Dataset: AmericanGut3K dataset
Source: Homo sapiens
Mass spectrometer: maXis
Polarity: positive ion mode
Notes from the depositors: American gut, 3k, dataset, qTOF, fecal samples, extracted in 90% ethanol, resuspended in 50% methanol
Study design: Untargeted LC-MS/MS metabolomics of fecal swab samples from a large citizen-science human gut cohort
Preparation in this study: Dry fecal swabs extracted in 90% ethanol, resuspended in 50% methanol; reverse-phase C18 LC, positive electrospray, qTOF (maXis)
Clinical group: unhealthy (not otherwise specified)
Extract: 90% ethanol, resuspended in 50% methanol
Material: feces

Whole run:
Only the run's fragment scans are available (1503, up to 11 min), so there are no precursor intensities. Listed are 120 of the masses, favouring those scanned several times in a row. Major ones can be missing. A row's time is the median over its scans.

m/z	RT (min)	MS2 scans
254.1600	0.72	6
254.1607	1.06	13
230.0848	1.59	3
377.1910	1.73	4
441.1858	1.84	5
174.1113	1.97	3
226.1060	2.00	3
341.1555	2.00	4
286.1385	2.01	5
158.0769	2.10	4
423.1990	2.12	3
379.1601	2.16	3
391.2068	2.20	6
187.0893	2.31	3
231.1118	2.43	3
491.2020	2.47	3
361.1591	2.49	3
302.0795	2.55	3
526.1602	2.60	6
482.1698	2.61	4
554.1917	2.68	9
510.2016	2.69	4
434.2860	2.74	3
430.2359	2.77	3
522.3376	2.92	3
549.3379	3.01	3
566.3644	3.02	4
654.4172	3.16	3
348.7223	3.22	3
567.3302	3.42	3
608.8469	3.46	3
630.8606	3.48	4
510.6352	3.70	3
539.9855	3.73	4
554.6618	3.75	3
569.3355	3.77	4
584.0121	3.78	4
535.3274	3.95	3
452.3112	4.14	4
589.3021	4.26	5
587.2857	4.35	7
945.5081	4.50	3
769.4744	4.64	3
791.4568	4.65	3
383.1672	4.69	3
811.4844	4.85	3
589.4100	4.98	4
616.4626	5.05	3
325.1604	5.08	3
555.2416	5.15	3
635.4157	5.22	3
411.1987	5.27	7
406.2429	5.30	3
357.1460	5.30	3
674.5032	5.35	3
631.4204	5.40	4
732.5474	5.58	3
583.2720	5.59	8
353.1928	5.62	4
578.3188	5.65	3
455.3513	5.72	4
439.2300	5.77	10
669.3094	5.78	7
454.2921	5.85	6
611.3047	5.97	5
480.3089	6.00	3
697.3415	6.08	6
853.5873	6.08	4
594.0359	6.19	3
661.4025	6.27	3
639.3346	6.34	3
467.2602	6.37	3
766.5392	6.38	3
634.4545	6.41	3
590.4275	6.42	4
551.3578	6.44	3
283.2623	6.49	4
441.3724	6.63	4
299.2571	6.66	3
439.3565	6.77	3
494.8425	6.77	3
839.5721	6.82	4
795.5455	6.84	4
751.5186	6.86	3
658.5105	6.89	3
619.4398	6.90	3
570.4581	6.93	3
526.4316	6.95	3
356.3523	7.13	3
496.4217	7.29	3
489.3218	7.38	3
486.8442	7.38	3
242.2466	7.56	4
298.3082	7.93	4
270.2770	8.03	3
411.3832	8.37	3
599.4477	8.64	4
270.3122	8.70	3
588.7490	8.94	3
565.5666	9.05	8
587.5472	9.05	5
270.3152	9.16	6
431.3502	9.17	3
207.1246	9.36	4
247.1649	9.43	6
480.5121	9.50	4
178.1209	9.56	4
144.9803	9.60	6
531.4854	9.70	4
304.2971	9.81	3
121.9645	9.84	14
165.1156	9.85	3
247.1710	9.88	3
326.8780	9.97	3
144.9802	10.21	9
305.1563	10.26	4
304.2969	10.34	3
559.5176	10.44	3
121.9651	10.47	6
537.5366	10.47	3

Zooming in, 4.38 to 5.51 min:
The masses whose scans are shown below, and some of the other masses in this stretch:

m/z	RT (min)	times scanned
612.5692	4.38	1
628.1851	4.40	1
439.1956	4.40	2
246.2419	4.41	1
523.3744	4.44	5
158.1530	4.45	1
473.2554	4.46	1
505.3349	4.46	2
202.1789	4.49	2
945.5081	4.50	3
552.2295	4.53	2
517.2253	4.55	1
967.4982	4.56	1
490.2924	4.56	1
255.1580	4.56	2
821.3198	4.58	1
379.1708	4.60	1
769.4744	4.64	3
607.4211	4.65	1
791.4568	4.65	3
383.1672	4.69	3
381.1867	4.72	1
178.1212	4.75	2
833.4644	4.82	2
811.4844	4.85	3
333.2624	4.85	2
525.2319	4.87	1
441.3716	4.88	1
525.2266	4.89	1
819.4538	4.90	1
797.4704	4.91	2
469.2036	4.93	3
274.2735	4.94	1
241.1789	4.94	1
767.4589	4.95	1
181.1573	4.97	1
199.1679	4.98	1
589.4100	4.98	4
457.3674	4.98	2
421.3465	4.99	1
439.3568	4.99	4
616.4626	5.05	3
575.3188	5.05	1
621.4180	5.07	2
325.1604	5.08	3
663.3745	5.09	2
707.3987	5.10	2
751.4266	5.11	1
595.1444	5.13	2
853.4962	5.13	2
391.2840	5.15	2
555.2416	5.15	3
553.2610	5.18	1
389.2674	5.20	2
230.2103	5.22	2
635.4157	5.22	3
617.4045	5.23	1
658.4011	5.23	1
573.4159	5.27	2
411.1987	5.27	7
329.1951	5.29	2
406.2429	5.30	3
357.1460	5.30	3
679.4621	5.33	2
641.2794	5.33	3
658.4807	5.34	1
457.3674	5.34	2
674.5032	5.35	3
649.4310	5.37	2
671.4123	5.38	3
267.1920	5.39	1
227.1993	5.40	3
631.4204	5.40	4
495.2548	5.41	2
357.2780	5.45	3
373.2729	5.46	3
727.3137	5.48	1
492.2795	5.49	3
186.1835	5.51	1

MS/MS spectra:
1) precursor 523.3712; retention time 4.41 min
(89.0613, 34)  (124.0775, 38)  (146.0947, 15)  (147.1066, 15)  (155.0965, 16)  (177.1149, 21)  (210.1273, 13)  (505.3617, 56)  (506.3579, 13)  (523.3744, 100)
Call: Precursor loses H2O to 505.3617. No confident formula. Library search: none.

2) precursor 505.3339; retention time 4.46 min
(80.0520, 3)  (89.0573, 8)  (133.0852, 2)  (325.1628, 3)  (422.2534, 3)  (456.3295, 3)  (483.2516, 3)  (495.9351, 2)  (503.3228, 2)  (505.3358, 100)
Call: Ion formula probably C26H49O9+. This scan alone may not settle the call.

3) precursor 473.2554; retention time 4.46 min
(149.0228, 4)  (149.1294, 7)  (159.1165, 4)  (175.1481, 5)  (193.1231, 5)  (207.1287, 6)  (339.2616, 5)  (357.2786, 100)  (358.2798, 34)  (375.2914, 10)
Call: The ion is C24H41O7S+. This scan alone may not settle the call.

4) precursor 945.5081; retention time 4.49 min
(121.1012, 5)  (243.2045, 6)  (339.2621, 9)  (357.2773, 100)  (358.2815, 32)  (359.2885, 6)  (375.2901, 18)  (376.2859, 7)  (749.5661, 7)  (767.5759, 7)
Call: The ion is C48H81O14S2+. Estimated probability 0.99.
Structure candidates for C24H40O7S [2M+H]+, most likely first: Ursodeoxycholic acid 3-sulfate, CC(CCC(=O)O)C1CCC2C3C(O)CC4CC(OS(=O)(=O)O)CCC4(C)C3CCC12C, p=0.13; CC(CCC(=O)O)C1CCC2C3CCC4CC(OS(=O)(=O)O)CCC4(C)C3CC(O)C12C, p=0.12; deoxycholic acid 12-sulfate, CC(CCC(=O)O)C1CCC2C3CCC4CC(O)CCC4(C)C3CC(OS(=O)(=O)O)C12C, p=0.06; Chenodeoxycholic acid sulfate, CC(CCC(=O)O)C1CCC2C3C(OS(=O)(=O)O)CC4CC(O)CCC4(C)C3CCC12C, p=0.04; not listed, p=0.65
Peak formulas, by exact mass: 121.1012: C9H13+; 357.2773: C24H37O2+

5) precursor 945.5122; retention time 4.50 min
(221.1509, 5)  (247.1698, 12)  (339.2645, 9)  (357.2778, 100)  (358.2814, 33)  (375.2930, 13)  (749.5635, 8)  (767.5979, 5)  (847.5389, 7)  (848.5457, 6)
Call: The ion is C48H81O14S2+. Estimated probability 0.99.
Structure candidates for C24H40O7S [2M+H]+, most likely first: Ursodeoxycholic acid 3-sulfate, CC(CCC(=O)O)C1CCC2C3C(O)CC4CC(OS(=O)(=O)O)CCC4(C)C3CCC12C, p=0.13; CC(CCC(=O)O)C1CCC2C3CCC4CC(OS(=O)(=O)O)CCC4(C)C3CC(O)C12C, p=0.12; deoxycholic acid 12-sulfate, CC(CCC(=O)O)C1CCC2C3CCC4CC(O)CCC4(C)C3CC(OS(=O)(=O)O)C12C, p=0.06; Chenodeoxycholic acid sulfate, CC(CCC(=O)O)C1CCC2C3C(OS(=O)(=O)O)CC4CC(O)CCC4(C)C3CCC12C, p=0.04; not listed, p=0.65
Peak formulas, by exact mass: 247.1698: C16H23O2+; 357.2778: C24H37O2+; 375.2930: C21H43O3S+; 847.5389: C48H79O10S+ loss of H2O4S

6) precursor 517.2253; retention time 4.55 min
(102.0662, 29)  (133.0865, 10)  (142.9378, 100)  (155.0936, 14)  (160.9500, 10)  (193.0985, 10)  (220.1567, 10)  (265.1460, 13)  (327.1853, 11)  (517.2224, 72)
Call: Low-mass fragments fit 133.0865 C6H13O3+. No confident formula. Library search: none.

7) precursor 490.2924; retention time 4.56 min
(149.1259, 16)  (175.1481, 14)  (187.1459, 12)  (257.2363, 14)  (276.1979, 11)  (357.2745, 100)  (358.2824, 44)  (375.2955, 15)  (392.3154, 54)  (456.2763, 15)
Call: Precursor loses H3PO4 to 392.3154. No confident formula. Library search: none.

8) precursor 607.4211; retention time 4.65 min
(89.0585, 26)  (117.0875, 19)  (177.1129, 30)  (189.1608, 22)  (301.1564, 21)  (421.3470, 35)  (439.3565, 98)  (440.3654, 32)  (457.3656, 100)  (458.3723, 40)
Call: Ion formula probably C35H59O8+.

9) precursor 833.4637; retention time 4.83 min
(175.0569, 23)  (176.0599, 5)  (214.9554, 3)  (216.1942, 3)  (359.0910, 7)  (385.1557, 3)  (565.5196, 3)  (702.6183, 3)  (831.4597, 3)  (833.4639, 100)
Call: Ion formula probably C43H70NaO14+.

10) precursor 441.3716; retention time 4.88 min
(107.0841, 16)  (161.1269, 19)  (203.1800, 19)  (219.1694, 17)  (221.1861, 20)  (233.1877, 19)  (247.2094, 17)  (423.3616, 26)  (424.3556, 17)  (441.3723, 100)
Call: The ion is C30H49O2+.

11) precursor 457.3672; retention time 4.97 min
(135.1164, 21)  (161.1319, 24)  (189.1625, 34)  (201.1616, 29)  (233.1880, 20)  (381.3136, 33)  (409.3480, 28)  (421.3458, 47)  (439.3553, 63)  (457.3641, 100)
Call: The ion is C30H49O3+. Estimated probability 1.00.
Peak formulas, by exact mass: 135.1164: C10H15+; 161.1319: C12H17+; 189.1625: C14H21+; 233.1880: C16H25O+; 381.3136: C27H41O+ loss of C3H8O2; 409.3480: C29H45O+ loss of CH4O2; 421.3458: C30H45O+ loss of 2 H2O; 439.3553: C30H47O2+ loss of H2O; 457.3641: C30H49O3+ precursor

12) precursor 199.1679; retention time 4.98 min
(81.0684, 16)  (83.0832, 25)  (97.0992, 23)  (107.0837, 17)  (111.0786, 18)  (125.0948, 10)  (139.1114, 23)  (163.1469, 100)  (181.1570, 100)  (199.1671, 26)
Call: The ion is C12H23O2+. This scan alone may not settle the call.

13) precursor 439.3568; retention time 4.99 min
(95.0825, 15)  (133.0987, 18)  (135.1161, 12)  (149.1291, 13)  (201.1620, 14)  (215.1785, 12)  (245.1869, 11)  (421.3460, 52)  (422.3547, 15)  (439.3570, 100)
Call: The ion is C30H47O2+. Estimated probability 0.99.
Peak formulas, by exact mass: 135.1161: C10H15+; 215.1785: C16H23+; 421.3460: C30H45O+ loss of H2O; 422.3547: C30H46O+•; 439.3570: C30H47O2+ precursor

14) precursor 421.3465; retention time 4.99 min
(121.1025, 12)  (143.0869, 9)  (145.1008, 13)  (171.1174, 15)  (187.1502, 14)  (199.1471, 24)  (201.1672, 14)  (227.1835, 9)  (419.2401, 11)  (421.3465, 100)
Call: The ion is C30H45O+.

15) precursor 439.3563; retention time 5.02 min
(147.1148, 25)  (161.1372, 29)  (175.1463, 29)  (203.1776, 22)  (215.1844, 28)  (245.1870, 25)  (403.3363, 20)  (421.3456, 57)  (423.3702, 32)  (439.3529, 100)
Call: The ion is C30H47O2+. This scan alone may not settle the call. Much of the strong signal is not assigned to this ion.

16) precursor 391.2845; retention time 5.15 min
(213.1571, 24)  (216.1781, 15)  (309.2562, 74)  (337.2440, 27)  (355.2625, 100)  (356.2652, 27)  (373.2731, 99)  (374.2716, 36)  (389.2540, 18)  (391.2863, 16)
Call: The ion is C24H39O4+. Estimated probability 1.00. Likely class: Steroids and steroid derivatives.
Peak formulas, by exact mass: 309.2562: C23H33+; 355.2625: C24H35O2+ loss of 2 H2O; 373.2731: C24H37O3+ loss of H2O; 391.2863: C24H39O4+ precursor

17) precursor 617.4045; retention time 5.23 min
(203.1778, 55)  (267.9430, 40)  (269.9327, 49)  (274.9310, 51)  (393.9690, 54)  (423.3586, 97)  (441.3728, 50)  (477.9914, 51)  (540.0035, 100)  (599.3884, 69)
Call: Ion formula probably C36H57O8+. Much of the strong signal is not assigned to this ion.

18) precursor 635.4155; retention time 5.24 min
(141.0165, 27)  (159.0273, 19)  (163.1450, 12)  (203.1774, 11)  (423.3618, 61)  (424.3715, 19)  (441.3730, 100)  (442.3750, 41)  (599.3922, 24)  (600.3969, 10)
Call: Likely formula C36H58O9 ([M+H]+, ion C36H59O9+). Estimated probability 0.74.
Peak formulas, by exact mass: 423.3618: C30H47O+; 424.3715: C30H48O+•; 441.3730: C30H49O2+; 599.3922: C36H55O7+ loss of 2 H2O

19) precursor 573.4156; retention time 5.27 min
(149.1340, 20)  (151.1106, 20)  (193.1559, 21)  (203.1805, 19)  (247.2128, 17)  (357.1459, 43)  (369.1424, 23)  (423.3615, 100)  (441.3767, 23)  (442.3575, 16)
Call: Ion formula probably C35H57O6+.

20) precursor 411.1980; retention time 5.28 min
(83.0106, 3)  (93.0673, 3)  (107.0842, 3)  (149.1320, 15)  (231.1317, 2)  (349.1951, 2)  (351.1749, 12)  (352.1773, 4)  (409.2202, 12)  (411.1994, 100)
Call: Ion formula probably C19H32NaO8+. This scan alone may not settle the call. Estimated probability 0.82.
Peak formulas, by exact mass: 83.0106: C2H4NaO2+; 149.1320: C11H17+; 351.1749: C17H28NaO6+ loss of C2H4O2; 411.1994: C19H32NaO8+ precursor

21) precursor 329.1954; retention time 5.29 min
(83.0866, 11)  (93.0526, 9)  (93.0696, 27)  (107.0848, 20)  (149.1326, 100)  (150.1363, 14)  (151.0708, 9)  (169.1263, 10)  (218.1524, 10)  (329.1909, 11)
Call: Likely formula C17H28O6 ([M+H]+, ion C17H29O6+). This scan alone may not settle the call. Estimated probability 0.73.
Peak formulas, by exact mass: 93.0696: C7H9+; 107.0848: C8H11+; 149.1326: C11H17+

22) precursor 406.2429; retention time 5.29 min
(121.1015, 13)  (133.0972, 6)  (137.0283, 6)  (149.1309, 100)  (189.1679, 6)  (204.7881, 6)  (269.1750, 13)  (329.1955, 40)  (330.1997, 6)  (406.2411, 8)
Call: Ion formula probably C19H36NO8+. This scan alone may not settle the call. Much of the strong signal is not assigned to this ion.

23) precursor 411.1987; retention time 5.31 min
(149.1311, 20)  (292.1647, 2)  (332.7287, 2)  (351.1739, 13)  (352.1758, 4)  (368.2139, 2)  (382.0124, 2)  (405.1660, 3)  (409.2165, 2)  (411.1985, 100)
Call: The ion is C19H32NaO8+. This scan alone may not settle the call.

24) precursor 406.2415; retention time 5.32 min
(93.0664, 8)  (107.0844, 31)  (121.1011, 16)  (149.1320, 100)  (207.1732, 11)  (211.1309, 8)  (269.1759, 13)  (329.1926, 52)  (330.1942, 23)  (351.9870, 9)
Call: Ion formula probably C19H36NO8+. This scan alone may not settle the call. Estimated probability 0.79.
Peak formulas, by exact mass: 107.0844: C8H11+; 121.1011: C9H13+; 149.1320: C11H17+; 207.1732: C14H23O+; 269.1759: C18H23NO+•

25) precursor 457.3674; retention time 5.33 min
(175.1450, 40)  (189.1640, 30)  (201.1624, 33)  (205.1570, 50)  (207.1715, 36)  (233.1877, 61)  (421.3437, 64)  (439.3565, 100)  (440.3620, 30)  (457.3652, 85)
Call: The ion is C30H49O3+. Possibly formed in the source. Estimated probability 1.00.
Peak formulas, by exact mass: 189.1640: C14H21+; 201.1624: C15H21+; 205.1570: C14H21O+; 421.3437: C30H45O+ loss of 2 H2O; 439.3565: C30H47O2+ loss of H2O; 457.3652: C30H49O3+ precursor

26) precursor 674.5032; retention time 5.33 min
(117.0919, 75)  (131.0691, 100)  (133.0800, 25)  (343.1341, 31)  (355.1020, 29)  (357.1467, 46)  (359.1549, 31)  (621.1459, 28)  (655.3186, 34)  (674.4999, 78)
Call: The ion is C33H72NO12+. This scan alone may not settle the call.

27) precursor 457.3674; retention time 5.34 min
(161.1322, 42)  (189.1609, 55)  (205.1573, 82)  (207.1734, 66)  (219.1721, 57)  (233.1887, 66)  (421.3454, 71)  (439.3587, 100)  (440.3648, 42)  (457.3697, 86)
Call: The ion is C30H49O3+. Possibly formed in the source. Estimated probability 1.00.
Peak formulas, by exact mass: 161.1322: C12H17+; 205.1573: C14H21O+; 207.1734: C14H23O+; 233.1887: C16H25O+; 421.3454: C30H45O+ loss of 2 H2O; 439.3587: C30H47O2+ loss of H2O; 457.3697: C30H49O3+ precursor

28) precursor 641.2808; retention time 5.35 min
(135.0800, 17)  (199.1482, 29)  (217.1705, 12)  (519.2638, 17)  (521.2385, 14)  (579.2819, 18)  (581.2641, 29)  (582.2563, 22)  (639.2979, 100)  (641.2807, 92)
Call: No confident formula. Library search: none.

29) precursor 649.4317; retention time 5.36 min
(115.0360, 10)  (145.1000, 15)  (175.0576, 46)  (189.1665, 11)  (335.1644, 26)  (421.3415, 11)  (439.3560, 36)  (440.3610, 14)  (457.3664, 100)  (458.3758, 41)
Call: The ion is C37H61O9+. Estimated probability 0.93.
Peak formulas, by exact mass: 145.1000: C11H13+; 335.1644: C22H23O3+; 439.3560: C30H47O2+; 457.3664: C30H49O3+; 458.3758: C30H50O3+•

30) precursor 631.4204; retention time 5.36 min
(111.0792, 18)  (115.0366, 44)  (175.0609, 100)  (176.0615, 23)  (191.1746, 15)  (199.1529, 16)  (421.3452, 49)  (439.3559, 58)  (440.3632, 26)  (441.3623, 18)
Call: The ion is C37H59O8+. Estimated probability 0.94.
Peak formulas, by exact mass: 111.0792: C7H11O+; 175.0609: C7H11O5+; 421.3452: C30H45O+; 439.3559: C30H47O2+; 440.3632: C30H48O2+•

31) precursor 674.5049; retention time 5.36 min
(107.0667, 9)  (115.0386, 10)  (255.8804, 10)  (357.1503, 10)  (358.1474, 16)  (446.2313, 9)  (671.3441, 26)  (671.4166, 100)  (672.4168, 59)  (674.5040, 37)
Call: Ion formula probably C33H72NO12+. This scan alone may not settle the call. Much of the strong signal is not assigned to this ion.

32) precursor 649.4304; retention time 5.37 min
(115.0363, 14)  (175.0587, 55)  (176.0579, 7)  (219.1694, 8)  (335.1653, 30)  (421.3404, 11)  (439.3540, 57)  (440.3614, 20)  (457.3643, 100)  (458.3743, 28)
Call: Likely formula C37H60O9 ([M+H]+, ion C37H61O9+). Estimated probability 0.91. Likely class: Prenol lipids.
Structure candidates for C37H60O9 [M+H]+, most likely first: CC(=O)OC1C(O)COC(OC2CCC3(C)C(CCC4(C)C3CC=C3C5CC(C)(CO)CC(O)C5(C)CCC34C)C2(C)CO)C1O (in silico), p=0.08; CC(=O)OC1C(O)COC(OC2C(O)C(C)(C)CC3C4=CCC5C6(C)CCC(O)C(C)(CO)C6CCC5(C)C4(C)CCC32C)C1O (in silico), p=0.05; not listed, p=0.87
Peak formulas, by exact mass: 175.0587: C7H11O5+; 335.1653: C22H23O3+; 439.3540: C30H47O2+; 440.3614: C30H48O2+•; 457.3643: C30H49O3+; 458.3743: C30H50O3+•

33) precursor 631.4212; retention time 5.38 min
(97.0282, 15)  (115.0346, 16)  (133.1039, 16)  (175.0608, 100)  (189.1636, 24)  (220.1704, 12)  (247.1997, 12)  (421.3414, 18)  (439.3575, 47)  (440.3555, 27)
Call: The ion is C37H59O8+. Estimated probability 0.92.
Peak formulas, by exact mass: 97.0282: C5H5O2+; 175.0608: C7H11O5+; 189.1636: C14H21+; 439.3575: C30H47O2+

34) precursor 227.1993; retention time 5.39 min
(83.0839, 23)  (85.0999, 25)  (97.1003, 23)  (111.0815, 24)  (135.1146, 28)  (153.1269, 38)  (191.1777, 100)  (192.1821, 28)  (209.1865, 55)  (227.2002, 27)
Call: The ion is C14H27O2+. This scan alone may not settle the call.

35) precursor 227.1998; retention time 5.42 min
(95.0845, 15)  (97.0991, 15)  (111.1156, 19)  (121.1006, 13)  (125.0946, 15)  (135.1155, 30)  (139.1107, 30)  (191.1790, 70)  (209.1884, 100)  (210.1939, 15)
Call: Tentatively delta-Tetradecalactone, CCCCCCCCCC1CCCC(=O)O1 or a related isomer (C14H26O2, [M+H]+). Estimated probability 0.51.
Structure candidates for C14H26O2 [M+H]+, most likely first: delta-Tetradecalactone, CCCCCCCCCC1CCCC(=O)O1, p=0.36; gamma-Tetradecalactone, CCCCCCCCCCC1CCC(=O)O1, p=0.07; 8-heptyloxocan-2-one, CCCCCCCC1CCCCCC(=O)O1, p=0.04; not listed, p=0.53
Peak formulas, by exact mass: 95.0845: C7H11+; 111.1156: C8H15+; 121.1006: C9H13+; 139.1107: C9H15O+ loss of C5H12O; 191.1790: C14H23+ loss of 2 H2O; 209.1884: C14H25O+ loss of H2O

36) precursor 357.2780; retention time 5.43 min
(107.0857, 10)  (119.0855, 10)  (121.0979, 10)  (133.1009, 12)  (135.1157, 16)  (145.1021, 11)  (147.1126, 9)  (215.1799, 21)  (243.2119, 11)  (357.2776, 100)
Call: The ion is C24H37O2+.

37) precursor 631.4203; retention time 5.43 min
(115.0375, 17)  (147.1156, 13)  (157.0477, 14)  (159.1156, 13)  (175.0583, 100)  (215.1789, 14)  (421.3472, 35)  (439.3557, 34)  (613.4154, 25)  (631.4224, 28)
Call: Likely formula C37H58O8 ([M+H]+, ion C37H59O8+).

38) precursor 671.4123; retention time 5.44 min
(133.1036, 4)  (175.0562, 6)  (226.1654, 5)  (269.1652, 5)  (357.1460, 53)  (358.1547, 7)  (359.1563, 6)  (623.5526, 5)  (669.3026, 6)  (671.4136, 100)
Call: Appears at about the same time as scan 32, and together they fit one molecule, C37H60O9, as [M+H]+ there and [M+Na]+ here. That would make the ion C37H60NaO9+.
Peak formulas, by exact mass: 175.0562: C5H12NaO5+; 671.4136: C37H60NaO9+ precursor

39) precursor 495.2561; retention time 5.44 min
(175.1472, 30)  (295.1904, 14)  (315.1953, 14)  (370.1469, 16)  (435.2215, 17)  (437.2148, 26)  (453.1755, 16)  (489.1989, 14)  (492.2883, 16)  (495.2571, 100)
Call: Ion formula probably C24H40NaO9+. This scan alone may not settle the call.

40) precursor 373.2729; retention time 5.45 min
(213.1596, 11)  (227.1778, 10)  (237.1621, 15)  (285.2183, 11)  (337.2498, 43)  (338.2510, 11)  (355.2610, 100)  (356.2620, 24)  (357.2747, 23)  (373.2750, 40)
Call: The ion is C24H37O3+. Estimated probability 0.99.
Peak formulas, by exact mass: 227.1778: C17H23+; 337.2498: C24H33O+ loss of 2 H2O; 355.2610: C24H35O2+ loss of H2O; 373.2750: C24H37O3+ precursor

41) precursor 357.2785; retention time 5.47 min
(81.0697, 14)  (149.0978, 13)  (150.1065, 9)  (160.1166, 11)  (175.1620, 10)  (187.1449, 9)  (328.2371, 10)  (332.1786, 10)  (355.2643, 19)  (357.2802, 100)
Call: Ion formula probably C24H37O2+.

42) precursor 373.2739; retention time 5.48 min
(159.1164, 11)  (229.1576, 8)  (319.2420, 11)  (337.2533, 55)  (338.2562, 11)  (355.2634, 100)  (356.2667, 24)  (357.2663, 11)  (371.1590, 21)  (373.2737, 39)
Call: The ion is C24H37O3+. Estimated probability 1.00. Likely class: Steroids and steroid derivatives.
Peak formulas, by exact mass: 159.1164: C12H15+; 229.1576: C16H21O+; 319.2420: C24H31+ loss of 3 H2O; 337.2533: C24H33O+ loss of 2 H2O; 355.2634: C24H35O2+ loss of H2O; 373.2737: C24H37O3+ precursor

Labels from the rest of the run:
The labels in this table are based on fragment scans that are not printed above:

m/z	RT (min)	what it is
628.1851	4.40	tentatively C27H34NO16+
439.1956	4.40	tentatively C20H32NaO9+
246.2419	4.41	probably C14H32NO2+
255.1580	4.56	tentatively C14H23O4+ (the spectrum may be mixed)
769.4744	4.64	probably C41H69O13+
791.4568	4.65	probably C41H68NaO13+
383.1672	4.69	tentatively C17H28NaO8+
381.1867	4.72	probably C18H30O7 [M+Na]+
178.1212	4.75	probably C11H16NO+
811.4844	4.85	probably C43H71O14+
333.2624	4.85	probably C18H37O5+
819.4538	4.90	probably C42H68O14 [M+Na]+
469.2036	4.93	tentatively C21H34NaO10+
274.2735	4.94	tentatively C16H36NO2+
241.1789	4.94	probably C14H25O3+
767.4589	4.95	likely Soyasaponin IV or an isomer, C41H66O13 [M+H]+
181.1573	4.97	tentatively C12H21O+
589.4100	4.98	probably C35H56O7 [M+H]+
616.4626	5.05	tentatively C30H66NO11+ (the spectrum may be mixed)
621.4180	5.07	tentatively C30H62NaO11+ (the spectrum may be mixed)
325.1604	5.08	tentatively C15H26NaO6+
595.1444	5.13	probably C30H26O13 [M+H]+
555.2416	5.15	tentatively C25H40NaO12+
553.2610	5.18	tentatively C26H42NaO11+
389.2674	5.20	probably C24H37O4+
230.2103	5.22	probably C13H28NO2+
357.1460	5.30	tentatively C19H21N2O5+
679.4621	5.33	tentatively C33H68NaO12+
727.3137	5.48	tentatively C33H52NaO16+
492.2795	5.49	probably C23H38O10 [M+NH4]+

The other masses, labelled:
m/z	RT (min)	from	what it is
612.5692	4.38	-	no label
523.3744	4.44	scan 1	no label
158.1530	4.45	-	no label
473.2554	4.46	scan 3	probably C24H41O7S+
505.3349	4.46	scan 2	tentatively C26H49O9+
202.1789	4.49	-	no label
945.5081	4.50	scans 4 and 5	C48H81O14S2+
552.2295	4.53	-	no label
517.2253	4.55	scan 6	no label
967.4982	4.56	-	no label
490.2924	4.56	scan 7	no label
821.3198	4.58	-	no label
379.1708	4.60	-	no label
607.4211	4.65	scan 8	tentatively C35H59O8+
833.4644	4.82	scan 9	tentatively C43H70NaO14+
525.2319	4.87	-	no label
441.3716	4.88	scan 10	probably C30H49O2+
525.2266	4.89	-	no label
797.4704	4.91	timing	probably [M+H]+ of the molecule that gives 819.4538 (C42H68O14)
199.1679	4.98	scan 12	probably C12H23O2+
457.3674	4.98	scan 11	C30H49O3+
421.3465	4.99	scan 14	probably C30H45O+
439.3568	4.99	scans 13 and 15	C30H47O2+
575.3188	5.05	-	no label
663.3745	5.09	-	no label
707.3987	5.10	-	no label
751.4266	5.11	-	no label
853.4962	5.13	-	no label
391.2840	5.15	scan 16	C24H39O4+
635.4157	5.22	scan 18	probably C36H58O9 [M+H]+
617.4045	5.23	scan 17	tentatively C36H57O8+ (the spectrum may be mixed)
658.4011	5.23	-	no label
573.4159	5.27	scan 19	tentatively C35H57O6+
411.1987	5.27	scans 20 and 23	tentatively C19H32NaO8+
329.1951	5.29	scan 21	probably C17H28O6 [M+H]+
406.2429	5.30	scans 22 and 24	tentatively C19H36NO8+ (the spectrum may be mixed)
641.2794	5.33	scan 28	no label
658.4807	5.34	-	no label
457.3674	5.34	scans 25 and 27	C30H49O3+
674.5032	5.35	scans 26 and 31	probably C33H72NO12+
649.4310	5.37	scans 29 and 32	probably C37H60O9 [M+H]+
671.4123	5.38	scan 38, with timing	probably [M+Na]+ of the molecule that gives 649.4310 (C37H60O9)
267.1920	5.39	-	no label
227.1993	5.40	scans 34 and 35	tentatively delta-Tetradecalactone or an isomer, C14H26O2 [M+H]+
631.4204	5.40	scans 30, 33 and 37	probably C37H58O8 [M+H]+
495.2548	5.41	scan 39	tentatively C24H40NaO9+
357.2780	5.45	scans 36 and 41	probably C24H37O2+
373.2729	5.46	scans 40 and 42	C24H37O3+
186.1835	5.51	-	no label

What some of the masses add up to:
- At 4.90 min, 2 masses probably come from one molecule, C42H68O14: 819.4538 [M+Na]+ and 797.4704 [M+H]+.
- At 5.37 min, 2 masses probably come from one molecule, C37H60O9: 649.4310 [M+H]+ and 671.4123 [M+Na]+.